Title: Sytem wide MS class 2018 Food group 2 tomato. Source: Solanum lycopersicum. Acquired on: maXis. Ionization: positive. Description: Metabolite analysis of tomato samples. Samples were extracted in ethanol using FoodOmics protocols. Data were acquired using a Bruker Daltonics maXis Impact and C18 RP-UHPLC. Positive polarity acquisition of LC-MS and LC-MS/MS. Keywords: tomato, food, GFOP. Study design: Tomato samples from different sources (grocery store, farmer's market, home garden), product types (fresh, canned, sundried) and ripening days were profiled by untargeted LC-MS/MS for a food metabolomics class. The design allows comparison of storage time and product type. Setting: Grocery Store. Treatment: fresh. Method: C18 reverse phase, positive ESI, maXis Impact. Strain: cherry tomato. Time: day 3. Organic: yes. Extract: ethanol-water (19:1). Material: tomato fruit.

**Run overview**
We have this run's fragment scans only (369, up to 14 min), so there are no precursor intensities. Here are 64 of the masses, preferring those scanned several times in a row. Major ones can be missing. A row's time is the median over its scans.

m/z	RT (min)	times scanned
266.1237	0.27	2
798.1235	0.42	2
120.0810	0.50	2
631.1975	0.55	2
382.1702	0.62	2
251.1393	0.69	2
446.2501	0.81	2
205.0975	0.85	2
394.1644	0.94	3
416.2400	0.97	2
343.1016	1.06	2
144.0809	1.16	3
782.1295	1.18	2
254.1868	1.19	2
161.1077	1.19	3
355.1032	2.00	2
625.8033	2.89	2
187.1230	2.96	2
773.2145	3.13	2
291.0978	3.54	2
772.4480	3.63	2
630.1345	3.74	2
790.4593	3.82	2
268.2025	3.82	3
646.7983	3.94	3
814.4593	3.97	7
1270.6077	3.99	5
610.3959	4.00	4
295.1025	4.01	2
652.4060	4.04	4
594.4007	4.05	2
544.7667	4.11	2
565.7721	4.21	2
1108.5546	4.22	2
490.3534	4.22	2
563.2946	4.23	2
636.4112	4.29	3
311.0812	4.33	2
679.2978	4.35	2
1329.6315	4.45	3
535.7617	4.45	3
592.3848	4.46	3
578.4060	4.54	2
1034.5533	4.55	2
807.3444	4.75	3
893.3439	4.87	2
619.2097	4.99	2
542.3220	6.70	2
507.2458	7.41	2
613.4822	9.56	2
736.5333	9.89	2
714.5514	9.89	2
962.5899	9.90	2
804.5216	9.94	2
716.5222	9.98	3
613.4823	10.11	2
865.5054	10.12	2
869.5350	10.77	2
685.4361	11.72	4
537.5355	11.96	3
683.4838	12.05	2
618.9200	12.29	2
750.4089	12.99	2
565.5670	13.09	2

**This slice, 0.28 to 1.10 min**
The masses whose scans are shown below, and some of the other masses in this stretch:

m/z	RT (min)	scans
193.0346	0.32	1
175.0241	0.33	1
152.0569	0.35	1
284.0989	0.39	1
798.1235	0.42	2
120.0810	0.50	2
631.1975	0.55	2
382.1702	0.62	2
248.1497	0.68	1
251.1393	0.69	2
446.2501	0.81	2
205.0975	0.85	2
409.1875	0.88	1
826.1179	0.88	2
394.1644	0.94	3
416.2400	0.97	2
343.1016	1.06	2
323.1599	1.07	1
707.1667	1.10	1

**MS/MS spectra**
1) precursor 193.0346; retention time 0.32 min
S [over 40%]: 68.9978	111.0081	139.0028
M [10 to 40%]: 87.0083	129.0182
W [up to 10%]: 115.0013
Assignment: Level 2: Citric acid | C6H8O7 | [M+H]+ | O=C(O)CC(O)(CC(=O)O)C(=O)O Regioisomers cannot be ruled out by MS2. (Carboxylic acids and derivatives).
Peaks:
- 129.0182 = C5H5O4+ (loss of CH2O2 + H2O)
- 111.0081 = C5H3O3+
- 87.0083 = C3H3O3+
- 68.9978 = C3HO2+

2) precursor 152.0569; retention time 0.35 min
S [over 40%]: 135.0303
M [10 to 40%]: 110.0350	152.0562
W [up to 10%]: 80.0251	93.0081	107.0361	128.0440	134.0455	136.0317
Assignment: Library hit: guanine; C5H5N5O; [M+H]+; Nc1nc(O)c2[nH]cnc2n1. Ambiguous: Isoguanine (Nc1nc(=O)[nH]c2nc[nH]c12) fits too. Belongs to Organoheterocyclic compounds > Imidazopyrimidines.
Peaks:
- 152.0562 = C5H6N5O+ (precursor)
- 135.0303 = C5H3N4O+ (loss of NH3)
- 134.0455 = C5H4N5+ (loss of H2O)
- 110.0350 = C4H4N3O+ (loss of CH2N2)

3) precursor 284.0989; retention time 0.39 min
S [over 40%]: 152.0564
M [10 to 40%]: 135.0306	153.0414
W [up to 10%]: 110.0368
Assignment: Ion C10H14N5O5+, likely [M+H]+ of C10H13N5O5; structure open. Likely class: Purine nucleosides.
Candidates for C10H13N5O5 [M+H]+, with the chance of each:
- Guanosine, Nc1nc2c(ncn2C2OC(CO)C(O)C2O)c(=O)[nH]1, p=0.43
- none of these, p=0.57
Peaks:
- 153.0414 = C5H5N4O2+
- 152.0564 = C5H6N5O+
- 135.0306 = C5H3N4O+

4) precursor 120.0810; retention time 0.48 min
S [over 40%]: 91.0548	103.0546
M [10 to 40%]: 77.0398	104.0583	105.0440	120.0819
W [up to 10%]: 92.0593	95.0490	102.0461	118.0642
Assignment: The ion is C8H10N+.
Peaks:
- 120.0819 = C8H10N+ (precursor)
- 103.0546 = C8H7+ (loss of NH3)
- 91.0548 = C7H7+ (loss of CH3N)

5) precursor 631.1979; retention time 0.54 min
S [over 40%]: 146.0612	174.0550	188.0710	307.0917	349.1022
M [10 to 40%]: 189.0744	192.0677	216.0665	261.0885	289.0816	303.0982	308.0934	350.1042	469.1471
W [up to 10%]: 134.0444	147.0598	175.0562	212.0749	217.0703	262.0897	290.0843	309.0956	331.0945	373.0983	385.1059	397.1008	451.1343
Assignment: Ion C26H35N2O16+, likely [M+H]+ of C26H34N2O16; structure open.
Candidates for C26H34N2O16 [M+H]+, with the chance of each:
- O=C(O)CC(NC(=O)CC1C(=O)N(C2OC(CO)C(OC3OC(CO)C(O)C(O)C3O)C(O)C2O)c2ccccc21)C(=O)O, p=0.10
- O=C(O)CC(NC(=O)Cc1cn(C2OC(CO)C(O)C(O)C2OC2OC(CO)C(O)C(O)C2O)c2cccc(O)c12)C(=O)O (in silico), p=0.03
- none of these, p=0.87
Peaks:
- 469.1471 = C20H25N2O11+
- 451.1343 = C20H23N2O10+
- 349.1022 = C16H17N2O7+
- 307.0917 = C14H15N2O6+
- 303.0982 = C15H15N2O5+
- 289.0816 = C14H13N2O5+
- 216.0665 = C12H10NO3+
- 192.0677 = C13H8N2+•
- 188.0710 = C11H10NO2+
- 174.0550 = C10H8NO2+
- 146.0612 = C9H8NO+
- 134.0444 = C4H8NO4+

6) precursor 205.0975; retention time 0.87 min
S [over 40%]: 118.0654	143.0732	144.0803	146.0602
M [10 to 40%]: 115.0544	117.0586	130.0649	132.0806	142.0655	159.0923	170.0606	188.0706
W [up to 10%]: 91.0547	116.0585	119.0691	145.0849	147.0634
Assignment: Neutral formula C11H12N2O2 ([M+H]+); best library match Tryptophan, SMILES NC(Cc1c[nH]c2ccccc12)C(=O)O. No standard was run, so an isomer is possible. Compound class: Indoles and derivatives.
Peaks:
- 188.0706 = C11H10NO2+ (loss of NH3)
- 170.0606 = C11H8NO+ (loss of H2O + NH3)
- 159.0923 = C10H11N2+ tryptophan immonium
- 146.0602 = C9H8NO+ (loss of C2H5NO)
- 144.0803 = C10H10N+ (loss of CH3NO2)
- 143.0732 = C10H9N+•
- 142.0655 = C10H8N+ (loss of CH5NO2)
- 132.0806 = C9H10N+ (*Cc1c[nH]c2ccccc12)
- 130.0649 = C9H8N+ indolylmethyl (quinolinium)
- 118.0654 = C8H8N+ (*c1c[nH]c2ccccc12)
- 115.0544 = C9H7+ (loss of C2H6N2O2)
- 91.0547 = C7H7+

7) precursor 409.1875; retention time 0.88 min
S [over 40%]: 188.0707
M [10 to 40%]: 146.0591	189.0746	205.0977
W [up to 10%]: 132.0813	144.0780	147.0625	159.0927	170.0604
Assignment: Comes out with scan 6, and the two masses fit one molecule, C11H12N2O2, as [M+H]+ there and [2M+H]+ here. So this ion is probably C22H25N4O4+.
Peaks:
- 205.0977 = C11H13N2O2+
- 188.0707 = C11H10NO2+
- 170.0604 = C11H8NO+
- 159.0927 = C10H11N2+
- 146.0591 = C7H6N4+•

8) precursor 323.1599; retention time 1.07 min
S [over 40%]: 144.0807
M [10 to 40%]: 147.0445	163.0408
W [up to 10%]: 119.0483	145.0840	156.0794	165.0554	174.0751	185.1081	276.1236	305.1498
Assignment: Ion C16H23N2O5+, likely [M+H]+ of C16H22N2O5; structure open.
Candidates for C16H22N2O5 [M+H]+, with the chance of each:
- OCC1OC(O)C(NCCc2c[nH]c3ccccc23)C(O)C1O (in silico), p=0.09
- O=CC(NCCc1c[nH]c2ccccc12)C(O)C(O)C(O)CO (in silico), p=0.03
- OCC1OC(NCCc2c[nH]c3ccccc23)C(O)C(O)C1O (in silico), p=0.03
- none of these, p=0.85
Peaks:
- 276.1236 = C15H18NO4+ (loss of CH5NO)
- 147.0445 = C9H7O2+
- 144.0807 = C10H10N+

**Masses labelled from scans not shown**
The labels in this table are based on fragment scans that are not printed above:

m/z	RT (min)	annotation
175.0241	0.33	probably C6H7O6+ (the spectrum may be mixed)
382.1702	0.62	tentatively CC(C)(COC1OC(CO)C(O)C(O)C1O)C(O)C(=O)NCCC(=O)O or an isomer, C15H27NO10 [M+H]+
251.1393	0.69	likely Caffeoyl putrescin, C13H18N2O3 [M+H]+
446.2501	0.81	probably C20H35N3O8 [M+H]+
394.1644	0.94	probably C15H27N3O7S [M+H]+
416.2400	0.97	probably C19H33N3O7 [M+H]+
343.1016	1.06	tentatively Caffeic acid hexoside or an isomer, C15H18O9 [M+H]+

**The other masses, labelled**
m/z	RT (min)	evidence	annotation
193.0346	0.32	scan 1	putatively Citric acid, C6H8O7 [M+H]+
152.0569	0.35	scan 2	putatively guanine or an isomer, C5H5N5O [M+H]+
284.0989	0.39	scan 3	probably C10H13N5O5 [M+H]+
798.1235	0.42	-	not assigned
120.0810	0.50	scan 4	C8H10N+
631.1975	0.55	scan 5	probably C26H34N2O16 [M+H]+
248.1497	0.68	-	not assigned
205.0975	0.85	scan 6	putatively Tryptophan, C11H12N2O2 [M+H]+
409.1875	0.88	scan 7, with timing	probably [2M+H]+ of the molecule that gives 205.0975 (putatively Tryptophan)
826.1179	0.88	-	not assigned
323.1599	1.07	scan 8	probably C16H22N2O5 [M+H]+
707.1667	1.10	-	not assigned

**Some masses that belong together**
- At 0.85 min, 2 masses probably come from one molecule, putatively Tryptophan (C11H12N2O2): 205.0975 [M+H]+ and 409.1875 [2M+H]+.